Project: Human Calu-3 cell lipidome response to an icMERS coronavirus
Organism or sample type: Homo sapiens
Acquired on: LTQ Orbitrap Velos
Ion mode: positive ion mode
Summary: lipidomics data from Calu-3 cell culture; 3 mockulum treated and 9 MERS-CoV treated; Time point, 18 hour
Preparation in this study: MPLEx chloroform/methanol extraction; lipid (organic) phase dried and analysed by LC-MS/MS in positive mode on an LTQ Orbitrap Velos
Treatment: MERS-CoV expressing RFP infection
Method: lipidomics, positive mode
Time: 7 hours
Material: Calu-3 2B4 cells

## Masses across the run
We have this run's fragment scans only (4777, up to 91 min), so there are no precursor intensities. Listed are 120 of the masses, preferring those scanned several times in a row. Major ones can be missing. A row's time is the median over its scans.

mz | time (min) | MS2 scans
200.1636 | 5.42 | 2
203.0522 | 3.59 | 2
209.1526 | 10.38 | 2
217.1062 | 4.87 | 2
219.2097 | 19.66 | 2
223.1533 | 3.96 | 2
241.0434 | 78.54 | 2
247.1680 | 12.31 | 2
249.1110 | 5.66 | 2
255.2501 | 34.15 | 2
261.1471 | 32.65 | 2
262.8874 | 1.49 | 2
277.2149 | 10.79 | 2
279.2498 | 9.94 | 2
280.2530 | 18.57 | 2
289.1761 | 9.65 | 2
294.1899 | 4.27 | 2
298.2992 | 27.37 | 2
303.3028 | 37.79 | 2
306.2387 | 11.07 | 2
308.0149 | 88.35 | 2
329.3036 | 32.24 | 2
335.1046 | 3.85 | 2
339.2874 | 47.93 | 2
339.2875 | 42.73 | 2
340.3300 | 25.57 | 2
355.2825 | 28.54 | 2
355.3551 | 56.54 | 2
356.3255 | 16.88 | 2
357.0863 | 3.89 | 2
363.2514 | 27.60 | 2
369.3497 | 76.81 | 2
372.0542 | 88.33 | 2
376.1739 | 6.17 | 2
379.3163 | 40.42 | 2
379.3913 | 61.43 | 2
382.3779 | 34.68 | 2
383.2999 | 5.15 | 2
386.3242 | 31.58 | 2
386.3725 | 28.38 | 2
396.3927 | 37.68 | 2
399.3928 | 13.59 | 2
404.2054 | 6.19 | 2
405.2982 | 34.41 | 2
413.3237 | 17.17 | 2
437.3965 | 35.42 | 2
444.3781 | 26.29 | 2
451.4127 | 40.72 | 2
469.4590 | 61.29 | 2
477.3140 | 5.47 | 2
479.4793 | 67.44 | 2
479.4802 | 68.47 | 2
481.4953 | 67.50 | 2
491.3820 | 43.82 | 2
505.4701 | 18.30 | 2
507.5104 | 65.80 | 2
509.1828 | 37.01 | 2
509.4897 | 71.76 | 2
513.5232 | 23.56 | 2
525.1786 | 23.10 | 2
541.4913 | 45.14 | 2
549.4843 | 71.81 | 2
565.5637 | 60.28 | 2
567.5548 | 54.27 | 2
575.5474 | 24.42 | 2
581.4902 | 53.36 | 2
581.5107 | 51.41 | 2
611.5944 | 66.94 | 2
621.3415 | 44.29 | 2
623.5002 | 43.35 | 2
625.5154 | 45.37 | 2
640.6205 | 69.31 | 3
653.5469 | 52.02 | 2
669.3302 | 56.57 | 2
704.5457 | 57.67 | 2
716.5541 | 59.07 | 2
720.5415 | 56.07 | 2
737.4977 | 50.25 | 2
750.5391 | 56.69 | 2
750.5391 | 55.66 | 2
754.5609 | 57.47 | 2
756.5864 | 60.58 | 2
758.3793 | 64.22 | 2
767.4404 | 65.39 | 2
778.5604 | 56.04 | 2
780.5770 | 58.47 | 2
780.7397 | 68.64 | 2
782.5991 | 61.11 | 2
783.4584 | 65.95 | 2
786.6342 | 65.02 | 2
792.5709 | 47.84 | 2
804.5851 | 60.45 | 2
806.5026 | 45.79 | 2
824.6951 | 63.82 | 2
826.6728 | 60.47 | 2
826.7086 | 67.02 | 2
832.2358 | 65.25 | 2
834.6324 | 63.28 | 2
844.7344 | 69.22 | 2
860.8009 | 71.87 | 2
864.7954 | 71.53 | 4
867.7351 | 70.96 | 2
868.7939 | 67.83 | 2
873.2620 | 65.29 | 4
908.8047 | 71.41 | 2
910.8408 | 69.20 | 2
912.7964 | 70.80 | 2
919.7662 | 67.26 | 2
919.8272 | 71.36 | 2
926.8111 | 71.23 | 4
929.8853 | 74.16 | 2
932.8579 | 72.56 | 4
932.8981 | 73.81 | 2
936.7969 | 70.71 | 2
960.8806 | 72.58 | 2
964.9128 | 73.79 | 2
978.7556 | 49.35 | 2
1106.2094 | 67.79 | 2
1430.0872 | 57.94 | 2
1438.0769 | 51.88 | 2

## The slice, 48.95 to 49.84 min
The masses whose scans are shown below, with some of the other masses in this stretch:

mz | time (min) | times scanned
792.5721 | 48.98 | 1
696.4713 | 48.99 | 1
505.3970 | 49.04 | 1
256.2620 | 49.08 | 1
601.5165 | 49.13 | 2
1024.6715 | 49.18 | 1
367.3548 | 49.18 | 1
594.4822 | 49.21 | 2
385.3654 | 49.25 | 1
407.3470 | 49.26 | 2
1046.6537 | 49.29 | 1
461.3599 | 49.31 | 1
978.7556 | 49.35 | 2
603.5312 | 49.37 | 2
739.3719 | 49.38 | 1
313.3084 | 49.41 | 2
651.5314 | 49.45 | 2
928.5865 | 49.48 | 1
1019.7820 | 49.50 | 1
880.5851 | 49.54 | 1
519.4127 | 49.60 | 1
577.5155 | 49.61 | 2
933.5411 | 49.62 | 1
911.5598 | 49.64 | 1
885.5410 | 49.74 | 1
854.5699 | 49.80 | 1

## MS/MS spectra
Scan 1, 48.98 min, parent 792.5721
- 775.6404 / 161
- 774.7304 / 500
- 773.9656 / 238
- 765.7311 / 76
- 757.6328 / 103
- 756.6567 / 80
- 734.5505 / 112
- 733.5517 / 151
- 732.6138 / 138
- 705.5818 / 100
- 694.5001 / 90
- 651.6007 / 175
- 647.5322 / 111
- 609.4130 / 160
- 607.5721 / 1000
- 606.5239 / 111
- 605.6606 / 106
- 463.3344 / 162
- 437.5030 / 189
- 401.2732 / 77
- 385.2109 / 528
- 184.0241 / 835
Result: Best ion formula, uncertain: C42H83NO10P+.

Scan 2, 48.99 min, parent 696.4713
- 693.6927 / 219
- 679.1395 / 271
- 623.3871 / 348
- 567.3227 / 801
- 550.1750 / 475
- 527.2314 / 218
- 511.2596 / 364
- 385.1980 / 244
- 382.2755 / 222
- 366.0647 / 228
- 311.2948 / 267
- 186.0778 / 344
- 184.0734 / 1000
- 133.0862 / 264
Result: Best ion formula, uncertain: C42H67NO5P+. A better scan would help confirm this. Confidence 0.70.
Assigned peaks:
623.3871 = C38H56O5P+ (C4H11N lost)
567.3227 = C34H48O5P+ (C8H19N lost)
511.2596 = C30H40O5P+ (C12H27N lost)
311.2948 = C20H39O2+
184.0734 = C5H15NO4P+

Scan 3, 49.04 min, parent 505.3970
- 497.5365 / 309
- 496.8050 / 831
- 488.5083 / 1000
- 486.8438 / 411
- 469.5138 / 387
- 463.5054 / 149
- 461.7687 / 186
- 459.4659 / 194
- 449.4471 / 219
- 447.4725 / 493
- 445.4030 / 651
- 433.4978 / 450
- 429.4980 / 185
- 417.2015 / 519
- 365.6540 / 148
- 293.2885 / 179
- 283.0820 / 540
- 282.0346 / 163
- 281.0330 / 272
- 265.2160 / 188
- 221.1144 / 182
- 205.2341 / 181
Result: Reads as siloxane background ion. A better scan would help confirm this. Confidence 0.93.

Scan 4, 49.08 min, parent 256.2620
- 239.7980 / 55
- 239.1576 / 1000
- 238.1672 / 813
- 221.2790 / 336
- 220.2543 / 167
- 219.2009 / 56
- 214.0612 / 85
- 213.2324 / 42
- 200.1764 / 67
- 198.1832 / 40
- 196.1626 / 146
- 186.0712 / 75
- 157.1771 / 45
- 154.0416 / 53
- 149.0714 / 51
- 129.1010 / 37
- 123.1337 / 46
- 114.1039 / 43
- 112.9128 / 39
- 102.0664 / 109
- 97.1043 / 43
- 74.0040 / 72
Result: Best ion formula, uncertain: C16H34NO+. A better scan would help confirm this. Much of the strong signal is not assigned to this ion.

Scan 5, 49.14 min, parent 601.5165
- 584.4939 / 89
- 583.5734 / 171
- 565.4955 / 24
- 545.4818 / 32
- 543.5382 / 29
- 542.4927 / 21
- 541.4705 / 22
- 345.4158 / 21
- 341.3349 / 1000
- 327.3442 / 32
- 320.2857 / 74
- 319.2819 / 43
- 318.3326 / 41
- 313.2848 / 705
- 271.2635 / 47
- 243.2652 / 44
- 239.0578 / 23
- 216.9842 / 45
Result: The ion is C39H69O4+. A better scan would help confirm this. Much of the strong signal is not assigned to this ion.

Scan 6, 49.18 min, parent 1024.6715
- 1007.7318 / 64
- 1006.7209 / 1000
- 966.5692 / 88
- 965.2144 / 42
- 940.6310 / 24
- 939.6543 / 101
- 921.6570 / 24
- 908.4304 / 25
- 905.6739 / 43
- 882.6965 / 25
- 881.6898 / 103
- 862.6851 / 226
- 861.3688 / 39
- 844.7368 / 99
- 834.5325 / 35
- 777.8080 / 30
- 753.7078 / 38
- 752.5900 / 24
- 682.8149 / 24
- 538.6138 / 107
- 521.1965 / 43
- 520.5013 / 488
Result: Best ion formula, uncertain: C52H98NO18+. Much of the strong signal is not assigned to this ion.

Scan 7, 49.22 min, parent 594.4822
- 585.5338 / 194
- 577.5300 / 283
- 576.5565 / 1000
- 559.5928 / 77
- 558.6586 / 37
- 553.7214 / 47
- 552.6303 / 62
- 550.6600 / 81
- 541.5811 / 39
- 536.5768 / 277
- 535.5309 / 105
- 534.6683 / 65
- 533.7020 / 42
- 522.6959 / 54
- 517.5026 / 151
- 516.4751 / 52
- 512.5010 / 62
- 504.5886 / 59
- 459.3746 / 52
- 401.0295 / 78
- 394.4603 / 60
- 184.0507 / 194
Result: The ion is C32H69NO6P+. A better scan would help confirm this.

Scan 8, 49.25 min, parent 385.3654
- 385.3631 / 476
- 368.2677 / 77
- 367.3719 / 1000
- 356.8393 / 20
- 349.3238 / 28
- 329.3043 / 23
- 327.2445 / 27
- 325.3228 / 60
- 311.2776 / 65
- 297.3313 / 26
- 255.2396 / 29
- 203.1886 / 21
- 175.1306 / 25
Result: Best ion formula, uncertain: C24H49O3+. This ion alone may not settle the call. Much of the strong signal is not assigned to this ion.

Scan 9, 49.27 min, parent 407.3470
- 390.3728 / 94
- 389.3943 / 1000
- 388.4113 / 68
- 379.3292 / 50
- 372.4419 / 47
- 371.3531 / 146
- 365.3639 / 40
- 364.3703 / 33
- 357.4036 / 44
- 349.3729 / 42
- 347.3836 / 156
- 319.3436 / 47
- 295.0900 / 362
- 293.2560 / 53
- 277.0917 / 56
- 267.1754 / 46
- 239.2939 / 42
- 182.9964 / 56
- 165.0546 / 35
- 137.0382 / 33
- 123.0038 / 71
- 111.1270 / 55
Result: Best ion formula, uncertain: C24H48NaO3+. A better scan would help confirm this.

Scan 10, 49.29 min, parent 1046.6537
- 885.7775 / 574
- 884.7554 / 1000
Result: Best ion formula, uncertain: C52H97NNaO18+. This ion alone may not settle the call.

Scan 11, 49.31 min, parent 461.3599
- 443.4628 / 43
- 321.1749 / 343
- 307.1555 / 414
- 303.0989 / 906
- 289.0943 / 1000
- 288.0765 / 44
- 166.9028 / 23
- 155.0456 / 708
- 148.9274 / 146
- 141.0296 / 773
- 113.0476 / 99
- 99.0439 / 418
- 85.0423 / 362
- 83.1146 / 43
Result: Fragments with one fitting formula: 141.0296 C5H5N2O3+, 99.0439 C5H7O2+.

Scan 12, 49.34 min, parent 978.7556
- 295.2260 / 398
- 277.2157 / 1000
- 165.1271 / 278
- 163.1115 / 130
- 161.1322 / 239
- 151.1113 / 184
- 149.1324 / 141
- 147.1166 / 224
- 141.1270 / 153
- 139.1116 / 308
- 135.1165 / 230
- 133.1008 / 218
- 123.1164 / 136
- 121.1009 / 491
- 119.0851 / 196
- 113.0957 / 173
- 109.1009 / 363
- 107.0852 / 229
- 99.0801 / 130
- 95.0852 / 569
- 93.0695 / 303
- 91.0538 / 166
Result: C57H104NO11+; most likely C57H100O11 as [M+NH4]+. No structure assigned. Confidence 0.76. Class: Glycerolipids.
Assigned peaks:
295.2260 = C18H31O3+
277.2157 = C18H29O2+
165.1271 = C11H17O+
163.1115 = C11H15O+
161.1322 = C12H17+
151.1113 = C10H15O+
149.1324 = C11H17+
147.1166 = C11H15+
141.1270 = C9H17O+
139.1116 = C9H15O+
135.1165 = C10H15+
133.1008 = C10H13+
123.1164 = C9H15+
121.1009 = C9H13+
119.0851 = C9H11+
113.0957 = C7H13O+
109.1009 = C8H13+
107.0852 = C8H11+
99.0801 = C6H11O+
95.0852 = C7H11+
93.0695 = C7H9+
91.0538 = C7H7+

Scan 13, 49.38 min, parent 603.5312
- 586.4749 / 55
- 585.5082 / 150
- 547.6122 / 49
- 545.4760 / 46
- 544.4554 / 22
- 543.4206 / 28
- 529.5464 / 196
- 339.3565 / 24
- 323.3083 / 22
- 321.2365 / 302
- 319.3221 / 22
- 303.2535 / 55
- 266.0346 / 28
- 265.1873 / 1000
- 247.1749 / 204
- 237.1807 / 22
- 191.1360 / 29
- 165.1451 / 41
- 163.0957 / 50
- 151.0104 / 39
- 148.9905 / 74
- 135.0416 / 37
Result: Best ion formula, uncertain: C39H71O4+. A better scan would help confirm this. Much of the strong signal is not assigned to this ion.

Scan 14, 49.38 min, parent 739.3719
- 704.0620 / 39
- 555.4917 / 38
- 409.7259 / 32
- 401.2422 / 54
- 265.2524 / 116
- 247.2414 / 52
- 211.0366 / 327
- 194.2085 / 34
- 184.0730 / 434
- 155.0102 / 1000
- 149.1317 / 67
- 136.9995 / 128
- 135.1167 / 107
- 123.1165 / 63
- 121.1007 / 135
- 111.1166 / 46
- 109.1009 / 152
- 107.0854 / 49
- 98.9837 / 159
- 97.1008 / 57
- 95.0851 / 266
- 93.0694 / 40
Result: Fragments with one fitting formula: 149.1317 C11H17+, 135.1167 C10H15+, 123.1165 C9H15+, 121.1007 C9H13+, 109.1009 C8H13+, 97.1008 C7H13+, 95.0851 C7H11+. Ranked ion formulas (unconfirmed): C45H56O7P+, score 0.10.

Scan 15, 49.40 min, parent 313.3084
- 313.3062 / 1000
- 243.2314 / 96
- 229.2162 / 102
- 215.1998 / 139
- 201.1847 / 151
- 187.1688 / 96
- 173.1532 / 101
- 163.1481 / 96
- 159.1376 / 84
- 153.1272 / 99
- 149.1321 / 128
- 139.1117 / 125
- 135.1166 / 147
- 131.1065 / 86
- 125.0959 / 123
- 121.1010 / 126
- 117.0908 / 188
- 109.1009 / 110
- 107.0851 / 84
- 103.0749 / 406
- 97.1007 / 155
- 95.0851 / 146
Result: C20H41O2+; most likely C20H40O2 as [M+H]+. No structure assigned. Confidence 0.99. Class: Fatty Acyls.
Candidates for C20H40O2 [M+H]+, with the chance of each:
Methyl nonadecanoate, CCCCCCCCCCCCCCCCCCC(=O)OC 0.27
something else 0.73
Assigned peaks:
313.3062 = precursor
243.2314 = C15H31O2+ (C5H10 lost)
229.2162 = C14H29O2+ (C6H12 lost)
215.1998 = C13H27O2+ (C7H14 lost)
201.1847 = C12H25O2+ (C8H16 lost)
187.1688 = C11H23O2+ (C9H18 lost)
173.1532 = C10H21O2+ (C10H20 lost)
163.1481 = C12H19+
159.1376 = C9H19O2+ (C11H22 lost)
153.1272 = C10H17O+
149.1321 = C11H17+
139.1117 = C9H15O+
135.1166 = C10H15+
131.1065 = C7H15O2+ (C13H26 lost)
125.0959 = C8H13O+
121.1010 = C9H13+
117.0908 = C6H13O2+ (C14H28 lost)
109.1009 = C8H13+
107.0851 = C8H11+
103.0749 = C5H11O2+
97.1007 = C7H13+
95.0851 = C7H11+

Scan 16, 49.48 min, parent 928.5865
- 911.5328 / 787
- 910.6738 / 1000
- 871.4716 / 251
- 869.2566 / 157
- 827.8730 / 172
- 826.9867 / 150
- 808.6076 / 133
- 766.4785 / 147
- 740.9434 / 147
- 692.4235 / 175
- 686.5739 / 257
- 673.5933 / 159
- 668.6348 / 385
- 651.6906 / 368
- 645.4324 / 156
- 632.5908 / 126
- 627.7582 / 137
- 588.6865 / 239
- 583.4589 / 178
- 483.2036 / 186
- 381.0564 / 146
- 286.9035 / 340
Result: Best ion formula, uncertain: C49H87NO13P+.

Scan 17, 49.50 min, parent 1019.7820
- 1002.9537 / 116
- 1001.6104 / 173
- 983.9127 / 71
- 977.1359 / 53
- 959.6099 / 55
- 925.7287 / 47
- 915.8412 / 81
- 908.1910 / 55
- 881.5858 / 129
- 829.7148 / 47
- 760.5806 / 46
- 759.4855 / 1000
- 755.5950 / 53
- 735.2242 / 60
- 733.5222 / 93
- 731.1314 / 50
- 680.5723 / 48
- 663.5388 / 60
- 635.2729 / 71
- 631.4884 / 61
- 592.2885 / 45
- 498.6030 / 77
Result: Best ion formula, uncertain: C59H107N2O11+. This ion alone may not settle the call. Much of the strong signal is not assigned to this ion.

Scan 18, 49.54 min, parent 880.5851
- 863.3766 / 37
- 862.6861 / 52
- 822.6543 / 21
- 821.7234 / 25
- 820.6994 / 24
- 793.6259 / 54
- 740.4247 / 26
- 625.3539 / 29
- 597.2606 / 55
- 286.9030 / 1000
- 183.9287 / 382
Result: Best ion formula, uncertain: C45H87NO13P+. This ion alone may not settle the call. Much of the strong signal is not assigned to this ion.

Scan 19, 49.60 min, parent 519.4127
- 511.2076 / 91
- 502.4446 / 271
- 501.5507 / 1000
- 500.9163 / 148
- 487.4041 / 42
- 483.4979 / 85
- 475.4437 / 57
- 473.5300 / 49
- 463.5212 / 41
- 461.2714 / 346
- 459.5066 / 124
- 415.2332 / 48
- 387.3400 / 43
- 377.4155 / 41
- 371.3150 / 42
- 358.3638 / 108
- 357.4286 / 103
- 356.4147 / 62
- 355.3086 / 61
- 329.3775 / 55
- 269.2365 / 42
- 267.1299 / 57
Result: Best ion formula, uncertain: C31H55N2O4+. A better scan would help confirm this.

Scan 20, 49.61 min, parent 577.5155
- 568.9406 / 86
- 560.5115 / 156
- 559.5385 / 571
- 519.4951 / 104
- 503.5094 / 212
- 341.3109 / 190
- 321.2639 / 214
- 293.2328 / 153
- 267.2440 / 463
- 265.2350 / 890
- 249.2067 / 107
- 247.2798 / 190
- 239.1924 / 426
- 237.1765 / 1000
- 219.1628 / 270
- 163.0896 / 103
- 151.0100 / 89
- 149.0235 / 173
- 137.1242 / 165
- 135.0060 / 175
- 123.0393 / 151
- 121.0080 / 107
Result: The ion is C37H69O4+. A better scan would help confirm this.

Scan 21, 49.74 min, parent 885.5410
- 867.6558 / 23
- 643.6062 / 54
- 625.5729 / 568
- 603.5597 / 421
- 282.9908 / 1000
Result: Best ion formula, uncertain: C45H83NaO13P+. A better scan would help confirm this.

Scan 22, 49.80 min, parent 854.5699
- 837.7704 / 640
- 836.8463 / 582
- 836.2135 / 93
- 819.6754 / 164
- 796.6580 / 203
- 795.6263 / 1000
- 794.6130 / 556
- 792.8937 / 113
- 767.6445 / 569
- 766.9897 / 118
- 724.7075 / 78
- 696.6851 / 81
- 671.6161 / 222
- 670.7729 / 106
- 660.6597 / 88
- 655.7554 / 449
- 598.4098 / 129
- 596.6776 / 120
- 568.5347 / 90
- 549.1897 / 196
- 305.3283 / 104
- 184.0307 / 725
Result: Best ion formula, uncertain: C43H85NO13P+. This ion alone may not settle the call. Much of the strong signal is not assigned to this ion.

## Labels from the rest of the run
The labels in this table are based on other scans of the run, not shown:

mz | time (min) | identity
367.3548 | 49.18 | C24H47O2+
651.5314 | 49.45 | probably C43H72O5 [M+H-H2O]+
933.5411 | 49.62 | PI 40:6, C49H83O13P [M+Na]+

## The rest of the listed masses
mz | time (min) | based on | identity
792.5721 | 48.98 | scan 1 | tentatively C42H83NO10P+
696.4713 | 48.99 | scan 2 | tentatively C42H67NO5P+
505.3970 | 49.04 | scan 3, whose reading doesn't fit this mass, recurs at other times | not assigned (perhaps background, or a peak's tail)
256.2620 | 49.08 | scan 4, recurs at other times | tentatively C16H34NO+ (the spectrum may be mixed) (perhaps background, or a peak's tail)
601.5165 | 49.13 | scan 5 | probably C39H69O4+ (the spectrum may be mixed)
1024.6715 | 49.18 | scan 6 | tentatively C52H98NO18+ (the spectrum may be mixed)
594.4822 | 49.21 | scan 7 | probably C32H69NO6P+
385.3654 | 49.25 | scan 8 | tentatively C24H49O3+ (the spectrum may be mixed)
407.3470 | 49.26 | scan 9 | tentatively C24H48NaO3+
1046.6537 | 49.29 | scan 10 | tentatively C52H97NNaO18+
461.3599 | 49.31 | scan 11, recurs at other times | not assigned (perhaps background, or a peak's tail)
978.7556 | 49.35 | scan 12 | probably C57H100O11 [M+NH4]+
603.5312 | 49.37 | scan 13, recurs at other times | tentatively C39H71O4+ (the spectrum may be mixed) (perhaps background, or a peak's tail)
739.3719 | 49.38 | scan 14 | not assigned
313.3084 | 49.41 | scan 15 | probably C20H40O2 [M+H]+
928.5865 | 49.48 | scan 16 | tentatively C49H87NO13P+
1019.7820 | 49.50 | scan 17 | tentatively C59H107N2O11+ (the spectrum may be mixed)
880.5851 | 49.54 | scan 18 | tentatively C45H87NO13P+ (the spectrum may be mixed)
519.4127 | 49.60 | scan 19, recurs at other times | tentatively C31H55N2O4+ (perhaps background, or a peak's tail)
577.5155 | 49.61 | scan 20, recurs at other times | probably C37H69O4+ (perhaps background, or a peak's tail)
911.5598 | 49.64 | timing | probably [M+H]+ of the molecule that gives 933.5411 (PI 40:6)
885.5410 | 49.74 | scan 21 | tentatively C45H83NaO13P+
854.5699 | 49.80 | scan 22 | tentatively C43H85NO13P+ (the spectrum may be mixed)

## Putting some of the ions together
- At 49.62 min, 2 masses probably come from one molecule, PI 40:6 (C49H83O13P): 933.5411 [M+Na]+ and 911.5598 [M+H]+.